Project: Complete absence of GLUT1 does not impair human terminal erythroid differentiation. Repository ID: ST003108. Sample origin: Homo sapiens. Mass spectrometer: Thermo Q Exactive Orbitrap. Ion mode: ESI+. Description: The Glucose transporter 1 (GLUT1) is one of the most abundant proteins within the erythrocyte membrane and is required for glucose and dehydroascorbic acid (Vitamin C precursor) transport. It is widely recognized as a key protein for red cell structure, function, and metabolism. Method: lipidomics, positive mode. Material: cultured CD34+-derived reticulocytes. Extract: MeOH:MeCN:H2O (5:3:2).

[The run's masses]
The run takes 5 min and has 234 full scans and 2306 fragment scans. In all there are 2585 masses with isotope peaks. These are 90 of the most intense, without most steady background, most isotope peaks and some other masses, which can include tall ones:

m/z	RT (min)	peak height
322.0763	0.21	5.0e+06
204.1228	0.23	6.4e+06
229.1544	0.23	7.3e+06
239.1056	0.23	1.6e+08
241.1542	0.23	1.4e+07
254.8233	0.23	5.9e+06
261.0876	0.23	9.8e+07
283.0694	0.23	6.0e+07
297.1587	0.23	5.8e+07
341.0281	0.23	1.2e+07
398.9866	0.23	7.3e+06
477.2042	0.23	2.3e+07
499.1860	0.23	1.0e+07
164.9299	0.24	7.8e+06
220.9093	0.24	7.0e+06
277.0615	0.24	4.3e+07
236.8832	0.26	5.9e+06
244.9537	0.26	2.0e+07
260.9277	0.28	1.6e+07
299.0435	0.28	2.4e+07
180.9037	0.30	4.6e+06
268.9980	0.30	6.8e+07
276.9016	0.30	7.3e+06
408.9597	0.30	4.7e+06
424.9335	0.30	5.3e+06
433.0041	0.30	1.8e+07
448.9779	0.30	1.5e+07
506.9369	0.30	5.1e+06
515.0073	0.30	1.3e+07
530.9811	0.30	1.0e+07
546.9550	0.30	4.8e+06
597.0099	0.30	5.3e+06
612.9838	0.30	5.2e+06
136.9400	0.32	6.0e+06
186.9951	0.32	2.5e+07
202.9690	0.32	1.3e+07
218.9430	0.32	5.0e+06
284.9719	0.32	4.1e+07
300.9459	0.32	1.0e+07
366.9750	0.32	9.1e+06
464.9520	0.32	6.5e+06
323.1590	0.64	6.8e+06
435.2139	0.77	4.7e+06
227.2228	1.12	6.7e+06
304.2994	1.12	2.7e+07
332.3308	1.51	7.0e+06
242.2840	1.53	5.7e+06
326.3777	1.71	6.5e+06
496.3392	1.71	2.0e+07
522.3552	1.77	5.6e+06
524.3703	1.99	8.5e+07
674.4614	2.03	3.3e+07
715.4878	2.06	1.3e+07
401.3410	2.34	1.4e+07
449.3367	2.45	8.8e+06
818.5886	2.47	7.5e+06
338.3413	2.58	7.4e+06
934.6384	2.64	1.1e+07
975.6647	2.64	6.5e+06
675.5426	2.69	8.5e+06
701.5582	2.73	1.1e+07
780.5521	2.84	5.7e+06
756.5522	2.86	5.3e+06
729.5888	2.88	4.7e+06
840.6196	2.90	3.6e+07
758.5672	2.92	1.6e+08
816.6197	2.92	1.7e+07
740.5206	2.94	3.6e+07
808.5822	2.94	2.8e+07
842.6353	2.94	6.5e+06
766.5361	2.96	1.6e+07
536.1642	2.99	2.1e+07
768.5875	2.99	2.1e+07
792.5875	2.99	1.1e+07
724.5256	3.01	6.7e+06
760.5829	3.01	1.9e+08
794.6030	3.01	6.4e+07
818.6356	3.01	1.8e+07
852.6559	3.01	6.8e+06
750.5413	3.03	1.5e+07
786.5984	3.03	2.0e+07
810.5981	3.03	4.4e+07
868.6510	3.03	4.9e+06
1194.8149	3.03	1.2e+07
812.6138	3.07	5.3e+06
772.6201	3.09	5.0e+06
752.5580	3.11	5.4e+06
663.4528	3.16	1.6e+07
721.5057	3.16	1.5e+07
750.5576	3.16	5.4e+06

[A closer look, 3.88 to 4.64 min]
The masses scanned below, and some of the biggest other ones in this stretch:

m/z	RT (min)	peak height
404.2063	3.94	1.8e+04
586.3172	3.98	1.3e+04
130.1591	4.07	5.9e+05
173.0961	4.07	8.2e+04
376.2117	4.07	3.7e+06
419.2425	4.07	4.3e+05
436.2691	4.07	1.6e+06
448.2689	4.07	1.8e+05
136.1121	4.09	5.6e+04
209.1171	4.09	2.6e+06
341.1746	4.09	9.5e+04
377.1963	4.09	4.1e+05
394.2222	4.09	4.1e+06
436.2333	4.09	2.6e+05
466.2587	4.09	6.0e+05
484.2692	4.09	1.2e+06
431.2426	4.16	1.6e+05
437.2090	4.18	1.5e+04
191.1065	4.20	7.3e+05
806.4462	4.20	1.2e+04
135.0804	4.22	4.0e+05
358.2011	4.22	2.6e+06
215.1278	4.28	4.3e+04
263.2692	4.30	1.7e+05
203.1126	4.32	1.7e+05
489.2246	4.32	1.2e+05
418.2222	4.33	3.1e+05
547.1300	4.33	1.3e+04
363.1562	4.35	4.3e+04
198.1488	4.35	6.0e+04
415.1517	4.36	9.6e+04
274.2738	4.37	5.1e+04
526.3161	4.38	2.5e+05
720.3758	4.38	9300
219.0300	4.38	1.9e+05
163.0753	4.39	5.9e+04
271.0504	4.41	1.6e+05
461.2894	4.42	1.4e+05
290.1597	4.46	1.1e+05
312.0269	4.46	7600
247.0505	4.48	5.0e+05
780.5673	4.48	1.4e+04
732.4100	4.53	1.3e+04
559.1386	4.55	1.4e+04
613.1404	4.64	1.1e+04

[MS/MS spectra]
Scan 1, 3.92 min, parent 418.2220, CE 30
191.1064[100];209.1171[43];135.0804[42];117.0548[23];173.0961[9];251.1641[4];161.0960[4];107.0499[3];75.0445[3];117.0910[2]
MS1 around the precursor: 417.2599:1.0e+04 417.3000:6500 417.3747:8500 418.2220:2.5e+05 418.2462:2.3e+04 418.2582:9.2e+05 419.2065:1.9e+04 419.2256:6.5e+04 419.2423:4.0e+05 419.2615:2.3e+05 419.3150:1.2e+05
C23H32NO6+; most likely C23H28O6 as [M+NH4]+. No structure assigned. Class: Benzene and substituted derivatives.
Annotated peaks:
- m/z 117.0548 C5H9O3+
- m/z 135.0804 C9H11O+
- m/z 161.0960 C11H13O+
- m/z 173.0961 C12H13O+
- m/z 191.1064 C12H15O2+
- m/z 209.1171 C12H17O3+
- m/z 251.1641 C15H23O3+
Ranked candidates for C23H28O6 [M+NH4]+:
- CC(=O)OCC(O)COc1ccc(C(C)(C)c2ccc(OCC3CO3)cc2)cc1 0.48
- CC(=O)OC(CO)COc1ccc(C(C)(C)c2ccc(OCC3CO3)cc2)cc1 (in silico) 0.05
- not listed 0.47

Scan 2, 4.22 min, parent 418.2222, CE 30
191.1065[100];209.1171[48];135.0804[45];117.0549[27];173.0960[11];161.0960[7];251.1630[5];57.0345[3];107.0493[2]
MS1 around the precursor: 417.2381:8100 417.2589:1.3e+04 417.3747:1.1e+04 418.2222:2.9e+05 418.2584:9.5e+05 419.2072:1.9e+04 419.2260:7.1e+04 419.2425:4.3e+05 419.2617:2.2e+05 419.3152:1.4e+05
C23H32NO6+; most likely C23H28O6 as [M+NH4]+. No structure assigned.
Annotated peaks:
- m/z 117.0549 C5H9O3+
- m/z 135.0804 C9H11O+
- m/z 161.0960 C11H13O+
- m/z 173.0960 C12H13O+
- m/z 191.1065 C12H15O2+
- m/z 209.1171 C12H17O3+
Ranked candidates for C23H28O6 [M+NH4]+:
- CC(=O)OCC(O)COc1ccc(C(C)(C)c2ccc(OCC3CO3)cc2)cc1 0.48
- CC(=O)OC(CO)COc1ccc(C(C)(C)c2ccc(OCC3CO3)cc2)cc1 (in silico) 0.05
- not listed 0.47

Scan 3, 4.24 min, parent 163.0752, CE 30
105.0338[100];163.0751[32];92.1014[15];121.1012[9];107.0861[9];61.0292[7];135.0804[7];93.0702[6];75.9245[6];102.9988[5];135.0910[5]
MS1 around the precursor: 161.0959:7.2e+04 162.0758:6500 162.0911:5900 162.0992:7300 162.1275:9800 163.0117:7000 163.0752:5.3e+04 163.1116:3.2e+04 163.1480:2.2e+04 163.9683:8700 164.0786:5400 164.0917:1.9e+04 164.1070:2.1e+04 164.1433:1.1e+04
The ion is C10H11O2+.
Annotated peaks:
- m/z 61.0292 C2H5O2+
- m/z 93.0702 C7H9+ (loss of C3H2O2)
- m/z 105.0338 C7H5O+ (loss of C3H6O)
- m/z 107.0861 C8H11+ (loss of C2O2)
- m/z 135.0804 C9H11O+ (loss of CO)
- m/z 163.0751 precursor
Ranked candidates for C10H10O2 [M+H]+:
- Allyl benzoate, C=CCOC(=O)c1ccccc1 0.38
- Benzoylacetone, CC(=O)CC(=O)c1ccccc1 0.10
- cyclopropyl benzoate, O=C(OC1CC1)c1ccccc1 0.06
- not listed 0.46

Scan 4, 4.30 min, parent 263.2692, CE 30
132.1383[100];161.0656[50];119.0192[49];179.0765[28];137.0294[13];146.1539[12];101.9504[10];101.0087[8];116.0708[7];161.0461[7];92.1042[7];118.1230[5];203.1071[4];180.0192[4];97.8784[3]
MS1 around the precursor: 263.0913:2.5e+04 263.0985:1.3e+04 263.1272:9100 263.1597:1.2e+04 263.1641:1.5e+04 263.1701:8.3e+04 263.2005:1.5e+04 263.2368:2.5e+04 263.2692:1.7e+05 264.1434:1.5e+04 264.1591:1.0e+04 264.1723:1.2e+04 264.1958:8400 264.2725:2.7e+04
Ion formula probably C14H35N2O2+. Much of the strong signal is not assigned to this ion. The spectrum may be mixed.

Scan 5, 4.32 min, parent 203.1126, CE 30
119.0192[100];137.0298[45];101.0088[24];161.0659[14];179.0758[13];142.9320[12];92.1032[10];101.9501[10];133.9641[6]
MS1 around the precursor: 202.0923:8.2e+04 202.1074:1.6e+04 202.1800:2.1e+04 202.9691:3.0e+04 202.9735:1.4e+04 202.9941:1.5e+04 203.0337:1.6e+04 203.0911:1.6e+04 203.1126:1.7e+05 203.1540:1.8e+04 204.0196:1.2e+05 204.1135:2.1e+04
Likely magnesium adduct ion: MgC8H19O4+. The spectrum may be mixed.

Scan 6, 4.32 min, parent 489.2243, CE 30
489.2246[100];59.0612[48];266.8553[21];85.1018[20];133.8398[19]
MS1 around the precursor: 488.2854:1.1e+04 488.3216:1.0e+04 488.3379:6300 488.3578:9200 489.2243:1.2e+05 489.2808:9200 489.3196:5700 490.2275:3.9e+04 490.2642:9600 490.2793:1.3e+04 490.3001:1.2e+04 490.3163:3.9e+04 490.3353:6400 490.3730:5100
The ion is C28H34NaO6+. This ion alone may not settle the call.

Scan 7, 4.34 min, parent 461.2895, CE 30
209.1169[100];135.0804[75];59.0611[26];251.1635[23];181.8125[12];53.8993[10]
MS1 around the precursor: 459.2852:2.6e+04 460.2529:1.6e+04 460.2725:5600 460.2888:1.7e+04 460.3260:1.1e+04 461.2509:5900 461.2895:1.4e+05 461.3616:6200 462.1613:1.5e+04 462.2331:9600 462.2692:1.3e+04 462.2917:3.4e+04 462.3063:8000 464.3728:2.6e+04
[M+H]+ of C27H40O6; best candidate, uncertain: CC(C)OCC(O)COc1ccc(C(C)(C)c2ccc(OCC(O)COC(C)C)cc2)cc1.
Annotated peaks:
- m/z 135.0804 C9H11O+
- m/z 209.1169 C12H17O3+
Ranked candidates for C27H40O6 [M+H]+:
- CC(C)OCC(O)COc1ccc(C(C)(C)c2ccc(OCC(O)COC(C)C)cc2)cc1 0.59
- not listed 0.41

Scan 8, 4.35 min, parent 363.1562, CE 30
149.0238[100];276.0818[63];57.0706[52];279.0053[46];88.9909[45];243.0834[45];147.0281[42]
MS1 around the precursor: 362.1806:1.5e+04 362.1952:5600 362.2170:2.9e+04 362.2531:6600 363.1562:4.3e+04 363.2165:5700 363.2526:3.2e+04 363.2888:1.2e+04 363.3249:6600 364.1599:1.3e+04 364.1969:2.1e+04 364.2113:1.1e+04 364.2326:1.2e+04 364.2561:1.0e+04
Ion formula probably C21H24NaO4+. Much of the strong signal is not assigned to this ion. The spectrum may be mixed.

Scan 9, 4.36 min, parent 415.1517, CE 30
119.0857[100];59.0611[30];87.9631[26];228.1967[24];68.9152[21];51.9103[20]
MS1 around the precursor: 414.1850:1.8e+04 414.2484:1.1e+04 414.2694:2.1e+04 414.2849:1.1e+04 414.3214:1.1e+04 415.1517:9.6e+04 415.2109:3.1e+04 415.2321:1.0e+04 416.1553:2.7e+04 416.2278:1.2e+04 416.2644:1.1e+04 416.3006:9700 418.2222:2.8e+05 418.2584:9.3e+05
The ion is C21H28KO6+. This ion alone may not settle the call. Much of the strong signal is not assigned to this ion.

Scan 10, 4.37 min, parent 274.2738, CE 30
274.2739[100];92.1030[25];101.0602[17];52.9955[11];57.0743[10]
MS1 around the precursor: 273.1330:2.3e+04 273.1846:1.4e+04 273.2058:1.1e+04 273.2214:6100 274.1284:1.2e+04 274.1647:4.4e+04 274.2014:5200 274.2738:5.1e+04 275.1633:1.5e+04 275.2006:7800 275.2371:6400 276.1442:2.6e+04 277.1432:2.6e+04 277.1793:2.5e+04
Ion formula probably C16H36NO2+. The spectrum may be mixed.

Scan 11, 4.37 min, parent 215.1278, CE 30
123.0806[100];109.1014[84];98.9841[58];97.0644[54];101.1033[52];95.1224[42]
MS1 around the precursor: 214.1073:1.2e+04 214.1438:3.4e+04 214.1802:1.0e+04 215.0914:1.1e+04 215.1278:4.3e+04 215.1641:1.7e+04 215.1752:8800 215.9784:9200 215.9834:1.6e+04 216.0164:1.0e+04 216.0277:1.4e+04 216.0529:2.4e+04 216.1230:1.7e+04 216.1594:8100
Ion formula probably C11H19O4+. The spectrum may be mixed.
Annotated peaks:
- m/z 97.0644 C6H9O+
- m/z 109.1014 C8H13+
- m/z 123.0806 C8H11O+ (loss of C3H8O3)

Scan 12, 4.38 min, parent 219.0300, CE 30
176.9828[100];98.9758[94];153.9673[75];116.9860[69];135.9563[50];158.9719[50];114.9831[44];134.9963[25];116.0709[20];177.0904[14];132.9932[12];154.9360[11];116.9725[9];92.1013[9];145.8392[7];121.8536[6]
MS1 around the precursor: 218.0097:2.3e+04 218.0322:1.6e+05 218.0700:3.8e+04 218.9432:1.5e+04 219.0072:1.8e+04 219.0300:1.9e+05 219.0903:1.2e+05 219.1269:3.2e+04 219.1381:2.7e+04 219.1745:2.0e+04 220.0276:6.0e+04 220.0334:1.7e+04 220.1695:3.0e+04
Likely inorganic or metal-containing ion. The spectrum may be mixed.

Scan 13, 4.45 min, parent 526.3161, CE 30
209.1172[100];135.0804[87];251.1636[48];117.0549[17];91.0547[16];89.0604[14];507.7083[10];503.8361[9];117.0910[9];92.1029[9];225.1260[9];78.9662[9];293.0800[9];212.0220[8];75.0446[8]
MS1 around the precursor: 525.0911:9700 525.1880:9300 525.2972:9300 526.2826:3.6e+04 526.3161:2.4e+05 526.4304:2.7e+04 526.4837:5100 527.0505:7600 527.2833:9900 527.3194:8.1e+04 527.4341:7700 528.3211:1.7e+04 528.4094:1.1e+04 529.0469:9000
C31H44NO6+; most likely C31H40O6 as [M+NH4]+. No structure assigned. Class: Benzene and substituted derivatives.
Annotated peaks:
- m/z 75.0446 C3H7O2+
- m/z 91.0547 C7H7+
- m/z 117.0549 C5H9O3+
- m/z 117.0910 C6H13O2+
- m/z 135.0804 C9H11O+
- m/z 209.1172 C12H17O3+
Ranked candidates for C31H40O6 [M+NH4]+:
- CC(C)OCC(O)COc1ccc(C(C)(C)c2ccc(OCC(O)COCc3ccccc3)cc2)cc1 (in silico) 0.21
- not listed 0.79

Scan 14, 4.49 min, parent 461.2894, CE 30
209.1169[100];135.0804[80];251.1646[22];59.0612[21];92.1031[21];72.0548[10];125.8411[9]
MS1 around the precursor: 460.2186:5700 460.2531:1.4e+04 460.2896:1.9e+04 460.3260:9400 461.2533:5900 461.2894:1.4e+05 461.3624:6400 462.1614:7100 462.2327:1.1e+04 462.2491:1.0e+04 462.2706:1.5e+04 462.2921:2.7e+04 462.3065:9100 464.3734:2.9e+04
[M+H]+ of C27H40O6; best candidate, uncertain: CC(C)OCC(O)COc1ccc(C(C)(C)c2ccc(OCC(O)COC(C)C)cc2)cc1. Class: Benzene and substituted derivatives.
Annotated peaks:
- m/z 135.0804 C9H11O+
- m/z 209.1169 C12H17O3+
- m/z 251.1646 C15H23O3+
Ranked candidates for C27H40O6 [M+H]+:
- CC(C)OCC(O)COc1ccc(C(C)(C)c2ccc(OCC(O)COC(C)C)cc2)cc1 0.60
- not listed 0.40

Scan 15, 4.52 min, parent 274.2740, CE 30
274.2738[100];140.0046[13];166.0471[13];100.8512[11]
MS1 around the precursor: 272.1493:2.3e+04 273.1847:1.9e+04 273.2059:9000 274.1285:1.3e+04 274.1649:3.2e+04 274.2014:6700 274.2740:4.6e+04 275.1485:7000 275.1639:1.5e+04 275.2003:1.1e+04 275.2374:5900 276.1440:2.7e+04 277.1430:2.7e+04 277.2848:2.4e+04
Ion formula probably C16H36NO2+. The spectrum may be mixed.

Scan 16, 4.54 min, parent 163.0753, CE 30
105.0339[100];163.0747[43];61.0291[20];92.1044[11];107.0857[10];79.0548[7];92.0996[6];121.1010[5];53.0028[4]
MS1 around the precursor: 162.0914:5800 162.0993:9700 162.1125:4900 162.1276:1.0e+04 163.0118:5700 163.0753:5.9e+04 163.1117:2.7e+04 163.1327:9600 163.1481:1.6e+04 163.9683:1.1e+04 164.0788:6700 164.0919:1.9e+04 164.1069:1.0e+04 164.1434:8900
[M+H]+ of C10H10O2; best candidate, uncertain: Allyl benzoate, C=CCOC(=O)c1ccccc1. The spectrum may be mixed.
Annotated peaks:
- m/z 61.0291 C2H5O2+
- m/z 79.0548 C6H7+ (loss of C4H4O2)
- m/z 105.0339 C7H5O+ (loss of C3H6O)
- m/z 107.0857 C8H11+ (loss of C2O2)
- m/z 163.0747 precursor
Ranked candidates for C10H10O2 [M+H]+:
- Allyl benzoate, C=CCOC(=O)c1ccccc1 0.60
- Benzoylacetone, CC(=O)CC(=O)c1ccccc1 0.04
- not listed 0.36

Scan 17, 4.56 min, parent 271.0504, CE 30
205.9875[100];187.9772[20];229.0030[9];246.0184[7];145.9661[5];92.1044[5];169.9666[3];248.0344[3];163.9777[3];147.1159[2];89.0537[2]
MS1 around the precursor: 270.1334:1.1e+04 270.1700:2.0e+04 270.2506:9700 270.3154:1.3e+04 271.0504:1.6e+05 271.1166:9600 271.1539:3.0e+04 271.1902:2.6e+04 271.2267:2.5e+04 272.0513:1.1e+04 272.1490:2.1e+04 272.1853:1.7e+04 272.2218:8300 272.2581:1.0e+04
Likely inorganic or metal-containing ion.

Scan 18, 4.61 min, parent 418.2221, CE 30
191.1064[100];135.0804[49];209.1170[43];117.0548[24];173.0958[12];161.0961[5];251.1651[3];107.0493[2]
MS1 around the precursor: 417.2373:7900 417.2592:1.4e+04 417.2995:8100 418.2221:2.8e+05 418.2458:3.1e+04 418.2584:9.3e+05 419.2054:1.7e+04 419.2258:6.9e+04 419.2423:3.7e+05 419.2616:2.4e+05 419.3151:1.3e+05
C23H32NO6+; most likely C23H28O6 as [M+NH4]+. No structure assigned. Class: Benzene and substituted derivatives.
Annotated peaks:
- m/z 117.0548 C5H9O3+
- m/z 135.0804 C9H11O+
- m/z 161.0961 C11H13O+
- m/z 173.0958 C12H13O+
- m/z 191.1064 C12H15O2+
- m/z 209.1170 C12H17O3+
Ranked candidates for C23H28O6 [M+NH4]+:
- CC(=O)OCC(O)COc1ccc(C(C)(C)c2ccc(OCC3CO3)cc2)cc1 0.48
- CC(=O)OC(CO)COc1ccc(C(C)(C)c2ccc(OCC3CO3)cc2)cc1 (in silico) 0.05
- not listed 0.47

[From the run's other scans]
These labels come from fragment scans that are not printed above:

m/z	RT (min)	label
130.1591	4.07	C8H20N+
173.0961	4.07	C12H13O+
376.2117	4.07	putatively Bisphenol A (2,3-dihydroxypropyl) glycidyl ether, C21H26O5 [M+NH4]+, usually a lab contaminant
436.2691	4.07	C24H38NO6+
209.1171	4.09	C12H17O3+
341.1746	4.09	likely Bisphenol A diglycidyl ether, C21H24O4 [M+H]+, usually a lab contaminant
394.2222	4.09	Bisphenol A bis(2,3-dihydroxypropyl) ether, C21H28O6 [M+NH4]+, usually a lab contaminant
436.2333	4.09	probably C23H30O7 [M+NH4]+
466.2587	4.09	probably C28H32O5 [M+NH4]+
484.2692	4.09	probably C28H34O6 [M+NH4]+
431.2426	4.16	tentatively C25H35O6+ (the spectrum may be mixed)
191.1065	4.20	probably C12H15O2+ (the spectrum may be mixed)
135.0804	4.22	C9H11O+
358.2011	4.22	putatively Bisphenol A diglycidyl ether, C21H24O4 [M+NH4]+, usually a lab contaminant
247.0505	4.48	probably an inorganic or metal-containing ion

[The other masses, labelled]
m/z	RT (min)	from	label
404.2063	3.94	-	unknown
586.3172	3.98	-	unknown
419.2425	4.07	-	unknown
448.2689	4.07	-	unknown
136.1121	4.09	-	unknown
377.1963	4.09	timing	probably [M+H]+ of the molecule that gives 394.2222 (Bisphenol A bis(2,3-dihydroxypropyl) ether), usually a lab contaminant
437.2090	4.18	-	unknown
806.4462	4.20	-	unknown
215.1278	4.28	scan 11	tentatively C11H19O4+ (the spectrum may be mixed)
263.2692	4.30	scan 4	tentatively C14H35N2O2+ (the spectrum may be mixed)
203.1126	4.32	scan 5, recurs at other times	probably a magnesium adduct ion (perhaps background, or a peak's tail)
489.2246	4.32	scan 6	probably C28H34NaO6+
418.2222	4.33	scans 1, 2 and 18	probably C23H28O6 [M+NH4]+
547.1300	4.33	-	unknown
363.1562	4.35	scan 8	tentatively C21H24NaO4+ (the spectrum may be mixed)
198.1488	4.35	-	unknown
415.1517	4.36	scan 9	probably C21H28KO6+ (the spectrum may be mixed)
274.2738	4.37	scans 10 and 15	tentatively C16H36NO2+ (the spectrum may be mixed)
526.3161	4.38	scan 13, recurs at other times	probably C31H40O6 [M+NH4]+ (perhaps background, or a peak's tail)
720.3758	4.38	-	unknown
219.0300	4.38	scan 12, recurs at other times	probably an inorganic or metal-containing ion (perhaps background, or a peak's tail)
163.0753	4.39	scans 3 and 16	tentatively Allyl benzoate, C10H10O2 [M+H]+ (the spectrum may be mixed)
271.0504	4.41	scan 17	probably an inorganic or metal-containing ion
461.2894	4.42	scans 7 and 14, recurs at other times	tentatively CC(C)OCC(O)COc1ccc(C(C)(C)c2ccc(OCC(O)COC(C)C)cc2)cc1, C27H40O6 [M+H]+, usually a lab contaminant (perhaps background, or a peak's tail)
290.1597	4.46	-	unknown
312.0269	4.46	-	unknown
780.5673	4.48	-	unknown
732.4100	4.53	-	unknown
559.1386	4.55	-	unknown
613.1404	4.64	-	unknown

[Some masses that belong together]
- At 4.09 min, 2 masses probably come from one molecule, Bisphenol A bis(2,3-dihydroxypropyl) ether (C21H28O6), usually a lab contaminant: 394.2222 [M+NH4]+ and 377.1963 [M+H]+.